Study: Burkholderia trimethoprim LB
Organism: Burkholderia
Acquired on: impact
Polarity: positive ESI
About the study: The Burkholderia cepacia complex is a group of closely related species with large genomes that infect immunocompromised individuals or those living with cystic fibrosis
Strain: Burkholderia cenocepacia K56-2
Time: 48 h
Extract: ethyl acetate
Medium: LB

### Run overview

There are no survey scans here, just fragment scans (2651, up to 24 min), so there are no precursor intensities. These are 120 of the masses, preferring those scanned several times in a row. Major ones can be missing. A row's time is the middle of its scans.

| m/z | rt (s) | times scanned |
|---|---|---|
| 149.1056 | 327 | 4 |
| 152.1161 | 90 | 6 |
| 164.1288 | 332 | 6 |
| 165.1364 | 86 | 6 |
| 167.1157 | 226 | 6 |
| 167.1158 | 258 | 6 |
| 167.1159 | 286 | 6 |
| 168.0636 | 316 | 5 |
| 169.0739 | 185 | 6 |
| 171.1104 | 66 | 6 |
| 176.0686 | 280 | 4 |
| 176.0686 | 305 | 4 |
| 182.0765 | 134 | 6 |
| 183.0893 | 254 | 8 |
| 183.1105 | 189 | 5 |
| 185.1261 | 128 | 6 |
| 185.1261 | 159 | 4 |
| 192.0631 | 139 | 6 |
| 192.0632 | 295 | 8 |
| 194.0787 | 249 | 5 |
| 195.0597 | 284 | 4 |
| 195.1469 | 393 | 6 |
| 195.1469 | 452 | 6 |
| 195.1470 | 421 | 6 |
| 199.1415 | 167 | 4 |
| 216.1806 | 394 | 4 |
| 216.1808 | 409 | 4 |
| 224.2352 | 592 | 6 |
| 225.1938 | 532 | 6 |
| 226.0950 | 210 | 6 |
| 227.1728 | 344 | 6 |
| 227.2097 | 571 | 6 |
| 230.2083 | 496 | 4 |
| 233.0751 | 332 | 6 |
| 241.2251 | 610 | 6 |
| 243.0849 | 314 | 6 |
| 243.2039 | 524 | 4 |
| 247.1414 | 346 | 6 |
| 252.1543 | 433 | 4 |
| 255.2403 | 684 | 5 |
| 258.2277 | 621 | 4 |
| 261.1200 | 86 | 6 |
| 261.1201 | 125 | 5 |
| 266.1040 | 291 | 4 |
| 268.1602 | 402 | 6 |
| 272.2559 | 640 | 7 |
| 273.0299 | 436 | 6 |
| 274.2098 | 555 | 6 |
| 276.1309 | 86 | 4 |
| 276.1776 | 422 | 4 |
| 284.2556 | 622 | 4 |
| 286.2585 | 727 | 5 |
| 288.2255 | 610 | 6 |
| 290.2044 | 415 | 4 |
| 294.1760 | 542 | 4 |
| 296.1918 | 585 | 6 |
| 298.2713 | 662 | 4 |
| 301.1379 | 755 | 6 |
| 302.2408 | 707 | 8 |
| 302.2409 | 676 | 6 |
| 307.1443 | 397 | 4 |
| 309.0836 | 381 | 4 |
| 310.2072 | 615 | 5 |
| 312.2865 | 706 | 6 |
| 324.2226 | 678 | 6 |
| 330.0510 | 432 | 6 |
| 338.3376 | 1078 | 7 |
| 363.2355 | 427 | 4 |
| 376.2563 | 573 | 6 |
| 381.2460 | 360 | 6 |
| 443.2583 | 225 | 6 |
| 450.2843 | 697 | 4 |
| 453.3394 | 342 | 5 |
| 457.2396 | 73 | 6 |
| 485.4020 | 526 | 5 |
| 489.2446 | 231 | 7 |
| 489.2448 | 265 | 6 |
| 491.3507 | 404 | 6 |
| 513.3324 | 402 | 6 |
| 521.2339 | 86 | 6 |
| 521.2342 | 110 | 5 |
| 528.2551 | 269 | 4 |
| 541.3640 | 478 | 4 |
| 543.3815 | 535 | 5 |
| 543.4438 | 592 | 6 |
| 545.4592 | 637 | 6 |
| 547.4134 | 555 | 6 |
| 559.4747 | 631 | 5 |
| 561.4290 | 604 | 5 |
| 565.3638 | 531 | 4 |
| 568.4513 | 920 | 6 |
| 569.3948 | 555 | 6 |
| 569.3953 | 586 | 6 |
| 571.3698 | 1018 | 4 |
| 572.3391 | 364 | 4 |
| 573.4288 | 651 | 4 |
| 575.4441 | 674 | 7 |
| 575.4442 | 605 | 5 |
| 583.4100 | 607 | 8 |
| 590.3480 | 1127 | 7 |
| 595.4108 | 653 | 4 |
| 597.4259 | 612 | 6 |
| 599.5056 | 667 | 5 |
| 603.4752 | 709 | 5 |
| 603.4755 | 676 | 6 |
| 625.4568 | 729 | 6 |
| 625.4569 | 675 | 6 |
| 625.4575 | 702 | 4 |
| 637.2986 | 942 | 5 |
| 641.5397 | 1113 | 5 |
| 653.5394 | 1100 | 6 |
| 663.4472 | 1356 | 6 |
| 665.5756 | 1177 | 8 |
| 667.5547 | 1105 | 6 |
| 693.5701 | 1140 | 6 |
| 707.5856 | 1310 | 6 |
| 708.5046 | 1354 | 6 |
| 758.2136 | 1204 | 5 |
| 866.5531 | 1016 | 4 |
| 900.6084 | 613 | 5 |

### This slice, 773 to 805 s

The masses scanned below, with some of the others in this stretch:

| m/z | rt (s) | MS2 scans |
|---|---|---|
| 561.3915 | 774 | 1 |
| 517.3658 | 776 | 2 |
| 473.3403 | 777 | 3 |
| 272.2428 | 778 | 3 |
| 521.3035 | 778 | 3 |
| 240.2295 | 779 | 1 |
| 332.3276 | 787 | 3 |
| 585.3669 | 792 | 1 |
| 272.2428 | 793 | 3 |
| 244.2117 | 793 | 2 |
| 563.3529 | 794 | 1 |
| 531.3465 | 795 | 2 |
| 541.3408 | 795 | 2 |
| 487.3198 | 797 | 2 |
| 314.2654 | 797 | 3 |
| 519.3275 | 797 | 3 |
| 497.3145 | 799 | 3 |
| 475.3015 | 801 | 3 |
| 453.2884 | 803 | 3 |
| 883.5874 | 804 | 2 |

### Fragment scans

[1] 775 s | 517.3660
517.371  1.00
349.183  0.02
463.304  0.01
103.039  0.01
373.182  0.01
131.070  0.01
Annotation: Best ion formula, uncertain: C26H54NaO8+. This ion alone may not settle the call. (p = 0.59)

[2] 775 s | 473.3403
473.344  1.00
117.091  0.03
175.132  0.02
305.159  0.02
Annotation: Likely formula C24H50O7 ([M+Na]+, ion C24H50NaO7+). This ion alone may not settle the call. (p = 0.75)

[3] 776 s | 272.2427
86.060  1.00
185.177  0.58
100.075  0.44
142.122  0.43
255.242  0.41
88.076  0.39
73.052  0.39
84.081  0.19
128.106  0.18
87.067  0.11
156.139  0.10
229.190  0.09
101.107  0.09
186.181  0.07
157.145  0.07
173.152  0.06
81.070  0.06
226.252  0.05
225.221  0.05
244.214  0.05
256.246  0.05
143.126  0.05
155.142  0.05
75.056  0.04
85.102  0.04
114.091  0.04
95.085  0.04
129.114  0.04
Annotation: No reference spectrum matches. No formula scored well. By mass alone: 101.107 C5H13N2+, 84.081 C5H10N+.

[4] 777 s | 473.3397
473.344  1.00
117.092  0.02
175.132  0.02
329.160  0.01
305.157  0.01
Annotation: Likely formula C24H50O7 ([M+Na]+, ion C24H50NaO7+). This ion alone may not settle the call. (p = 0.71)

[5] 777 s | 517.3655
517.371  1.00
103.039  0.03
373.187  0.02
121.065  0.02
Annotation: Best ion formula, uncertain: C26H54NaO8+. This ion alone may not settle the call. (p = 0.64)

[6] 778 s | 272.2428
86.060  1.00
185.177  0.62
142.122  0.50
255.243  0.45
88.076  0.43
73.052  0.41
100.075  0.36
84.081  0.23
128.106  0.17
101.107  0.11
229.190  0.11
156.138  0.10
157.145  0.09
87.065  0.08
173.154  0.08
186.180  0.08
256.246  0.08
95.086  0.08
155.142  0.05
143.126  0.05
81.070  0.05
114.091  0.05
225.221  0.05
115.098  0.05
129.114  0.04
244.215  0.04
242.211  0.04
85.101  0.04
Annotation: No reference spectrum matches. No formula scored well. By mass alone: 101.107 C5H13N2+, 84.081 C5H10N+.

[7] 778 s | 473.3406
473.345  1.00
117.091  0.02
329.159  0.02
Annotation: Likely formula C24H50O7 ([M+Na]+, ion C24H50NaO7+). This ion alone may not settle the call. (p = 0.77)

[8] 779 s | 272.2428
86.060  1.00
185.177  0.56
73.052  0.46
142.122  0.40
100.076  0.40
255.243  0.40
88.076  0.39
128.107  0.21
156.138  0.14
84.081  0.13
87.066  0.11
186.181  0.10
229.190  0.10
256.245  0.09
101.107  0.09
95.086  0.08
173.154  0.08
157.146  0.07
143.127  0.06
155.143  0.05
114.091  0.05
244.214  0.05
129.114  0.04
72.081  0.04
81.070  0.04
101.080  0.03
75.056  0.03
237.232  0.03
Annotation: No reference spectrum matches. No formula scored well. By mass alone: 101.107 C5H13N2+, 84.081 C5H10N+.

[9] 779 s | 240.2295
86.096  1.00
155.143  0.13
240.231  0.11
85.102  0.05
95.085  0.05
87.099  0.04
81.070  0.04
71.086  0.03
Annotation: Ion formula C15H30NO+; adduct and structure open. (p = 1.00). Likely class: Fatty Acyls.
Chance of each structure for C15H31NO2 [M+H-H2O]+: N-(4-hydroxypentyl)decanamide, CCCCCCCCCC(=O)NCCCC(C)O 0.14 | N-(3-hydroxypentyl)decanamide, CCCCCCCCCC(=O)NCCC(O)CC 0.03 | not listed 0.83

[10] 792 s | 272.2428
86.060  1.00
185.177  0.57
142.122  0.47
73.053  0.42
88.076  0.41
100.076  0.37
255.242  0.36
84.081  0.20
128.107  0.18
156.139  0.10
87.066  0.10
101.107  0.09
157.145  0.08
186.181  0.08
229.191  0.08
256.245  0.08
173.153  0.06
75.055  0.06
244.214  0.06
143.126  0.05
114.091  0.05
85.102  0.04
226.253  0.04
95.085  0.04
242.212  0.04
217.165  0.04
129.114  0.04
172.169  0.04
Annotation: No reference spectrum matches. No formula scored well. By mass alone: 101.107 C5H13N2+, 84.081 C5H10N+, 75.055 C2H7N2O+.

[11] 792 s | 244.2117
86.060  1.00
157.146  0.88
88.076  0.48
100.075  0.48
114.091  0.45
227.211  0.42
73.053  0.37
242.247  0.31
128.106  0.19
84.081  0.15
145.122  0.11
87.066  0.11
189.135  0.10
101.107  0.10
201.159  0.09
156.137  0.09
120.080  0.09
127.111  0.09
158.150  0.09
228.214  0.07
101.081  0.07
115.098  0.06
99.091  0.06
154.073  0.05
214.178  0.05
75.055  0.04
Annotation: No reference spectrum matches. No formula scored well. By mass alone: 101.107 C5H13N2+, 99.091 C5H11N2+.

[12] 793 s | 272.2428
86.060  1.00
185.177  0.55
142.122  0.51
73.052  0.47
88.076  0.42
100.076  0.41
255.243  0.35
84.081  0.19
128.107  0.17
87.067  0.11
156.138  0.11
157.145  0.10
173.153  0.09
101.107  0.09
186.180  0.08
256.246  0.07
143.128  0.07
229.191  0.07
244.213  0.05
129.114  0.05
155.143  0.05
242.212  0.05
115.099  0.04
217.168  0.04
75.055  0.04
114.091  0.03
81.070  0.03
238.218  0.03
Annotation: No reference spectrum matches. No formula scored well. By mass alone: 101.107 C5H13N2+, 84.081 C5H10N+.

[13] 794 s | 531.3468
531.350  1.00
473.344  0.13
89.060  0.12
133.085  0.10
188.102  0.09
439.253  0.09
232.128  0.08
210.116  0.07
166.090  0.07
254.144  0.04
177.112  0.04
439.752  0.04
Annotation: Tentatively CCCCCCCCCCCCOCCOCCOCCOCCOCCOCCOCC(=O)O or a related isomer (C26H52O9, [M+Na]+). (p = 0.64) Likely class: Carboxylic acids and derivatives. A better scan would help confirm this.

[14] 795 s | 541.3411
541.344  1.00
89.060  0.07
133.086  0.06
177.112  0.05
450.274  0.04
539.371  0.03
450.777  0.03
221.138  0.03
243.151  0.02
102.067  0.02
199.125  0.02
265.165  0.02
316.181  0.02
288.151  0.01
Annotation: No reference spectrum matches. Formula candidates: C26H55O7P2+ 0.10. By mass alone: 89.060 C4H9O2+.

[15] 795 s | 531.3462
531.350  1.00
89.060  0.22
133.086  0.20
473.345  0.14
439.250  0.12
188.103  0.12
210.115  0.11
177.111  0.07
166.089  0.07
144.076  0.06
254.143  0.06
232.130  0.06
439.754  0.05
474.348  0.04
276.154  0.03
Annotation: Tentatively CCCCCCCCCCCCOCCOCCOCCOCCOCCOCCOCC(=O)O or a related isomer (C26H52O9, [M+Na]+). (p = 0.62) Likely class: Carboxylic acids and derivatives. A better scan would help confirm this.

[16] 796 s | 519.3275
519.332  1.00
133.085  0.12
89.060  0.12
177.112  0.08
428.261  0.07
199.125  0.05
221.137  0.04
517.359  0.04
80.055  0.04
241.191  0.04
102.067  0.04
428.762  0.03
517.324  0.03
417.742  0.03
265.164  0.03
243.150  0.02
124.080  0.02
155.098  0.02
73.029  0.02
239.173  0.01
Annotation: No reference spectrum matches. Formula candidates: C25H47N2O9+ 0.09. By mass alone: 89.060 C4H9O2+, 73.029 C3H5O2+.

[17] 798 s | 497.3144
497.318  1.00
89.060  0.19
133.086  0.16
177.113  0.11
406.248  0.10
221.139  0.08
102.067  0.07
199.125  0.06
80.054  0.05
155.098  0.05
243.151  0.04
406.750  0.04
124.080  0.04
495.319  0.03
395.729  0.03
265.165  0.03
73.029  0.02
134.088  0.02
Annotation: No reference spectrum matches. No formula scored well. Losses from the precursor: C3H9NO2 to 406.248. By mass alone: 89.060 C4H9O2+, 73.029 C3H5O2+.

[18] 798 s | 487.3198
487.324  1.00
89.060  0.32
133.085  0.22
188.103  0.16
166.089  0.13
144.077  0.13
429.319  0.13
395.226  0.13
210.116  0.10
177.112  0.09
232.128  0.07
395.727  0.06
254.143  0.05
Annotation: Tentatively 3,6,9,12,15,18-Hexaoxatriacontanoic acid, CCCCCCCCCCCCOCCOCCOCCOCCOCCOCC(=O)O or a related isomer (C24H48O8, [M+Na]+). A better scan would help confirm this. (p = 0.67)

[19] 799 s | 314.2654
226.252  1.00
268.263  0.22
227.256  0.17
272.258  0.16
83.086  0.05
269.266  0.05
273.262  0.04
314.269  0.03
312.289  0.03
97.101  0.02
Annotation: Tentatively 2-acetamidohexadecanoic acid, CCCCCCCCCCCCCCC(NC(C)=O)C(=O)O or a related isomer (C18H35NO3, [M+H]+). (p = 0.68) Likely class: Carboxylic acids and derivatives.

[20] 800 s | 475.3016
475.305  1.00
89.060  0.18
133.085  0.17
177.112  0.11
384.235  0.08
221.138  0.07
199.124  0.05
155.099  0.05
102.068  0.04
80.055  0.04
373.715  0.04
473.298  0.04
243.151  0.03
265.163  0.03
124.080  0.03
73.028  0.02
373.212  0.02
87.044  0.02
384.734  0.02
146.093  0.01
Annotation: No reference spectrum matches. No formula scored well. By mass alone: 89.060 C4H9O2+, 87.044 C4H7O2+, 73.028 C3H5O2+.

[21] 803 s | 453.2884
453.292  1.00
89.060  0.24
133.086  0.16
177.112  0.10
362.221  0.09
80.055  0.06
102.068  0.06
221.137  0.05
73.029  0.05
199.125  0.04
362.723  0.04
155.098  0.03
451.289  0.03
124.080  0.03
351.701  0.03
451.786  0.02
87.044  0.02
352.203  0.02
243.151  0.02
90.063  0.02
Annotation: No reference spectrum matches. No formula scored well. By mass alone: 89.060 C4H9O2+, 87.044 C4H7O2+, 73.029 C3H5O2+.

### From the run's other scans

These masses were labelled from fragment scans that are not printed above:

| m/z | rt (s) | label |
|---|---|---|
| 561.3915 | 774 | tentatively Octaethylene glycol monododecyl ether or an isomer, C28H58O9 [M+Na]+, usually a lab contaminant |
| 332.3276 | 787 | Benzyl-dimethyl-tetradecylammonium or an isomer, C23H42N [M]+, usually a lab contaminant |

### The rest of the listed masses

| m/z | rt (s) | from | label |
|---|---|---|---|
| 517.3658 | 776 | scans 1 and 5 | tentatively C26H54NaO8+, in a PEG-type series, so probably a contaminant |
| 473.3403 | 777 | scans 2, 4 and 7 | probably C24H50O7 [M+Na]+, in a PEG-type series, so probably a contaminant |
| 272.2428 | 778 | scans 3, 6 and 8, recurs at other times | no label (perhaps background, or a peak's tail) |
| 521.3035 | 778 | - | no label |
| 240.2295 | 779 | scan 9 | C15H30NO+ |
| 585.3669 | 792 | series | probably a PEG-type polymer or detergent, in a series 44.026 Da apart in neutral mass |
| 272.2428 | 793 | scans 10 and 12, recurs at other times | no label (perhaps background, or a peak's tail) |
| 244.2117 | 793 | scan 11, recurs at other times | no label (perhaps background, or a peak's tail) |
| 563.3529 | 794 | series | probably a PEG-type polymer or detergent, in a series 44.026 Da apart in neutral mass |
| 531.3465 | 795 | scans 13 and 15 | tentatively CCCCCCCCCCCCOCCOCCOCCOCCOCCOCCOCC(=O)O or an isomer, C26H52O9 [M+Na]+, usually a lab contaminant |
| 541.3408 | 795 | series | probably a PEG-type polymer or detergent, in a series 44.026 Da apart in neutral mass |
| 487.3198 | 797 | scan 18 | tentatively 3,6,9,12,15,18-Hexaoxatriacontanoic acid or an isomer, C24H48O8 [M+Na]+, usually a lab contaminant |
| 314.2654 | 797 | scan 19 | tentatively 2-acetamidohexadecanoic acid or an isomer, C18H35NO3 [M+H]+ |
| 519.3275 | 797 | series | probably a PEG-type polymer or detergent, in a series 44.026 Da apart in neutral mass |
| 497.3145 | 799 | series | probably a PEG-type polymer or detergent, in a series 44.026 Da apart in neutral mass |
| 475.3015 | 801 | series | probably a PEG-type polymer or detergent, in a series 44.026 Da apart in neutral mass |
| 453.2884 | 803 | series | probably a PEG-type polymer or detergent, in a series 44.026 Da apart in neutral mass |
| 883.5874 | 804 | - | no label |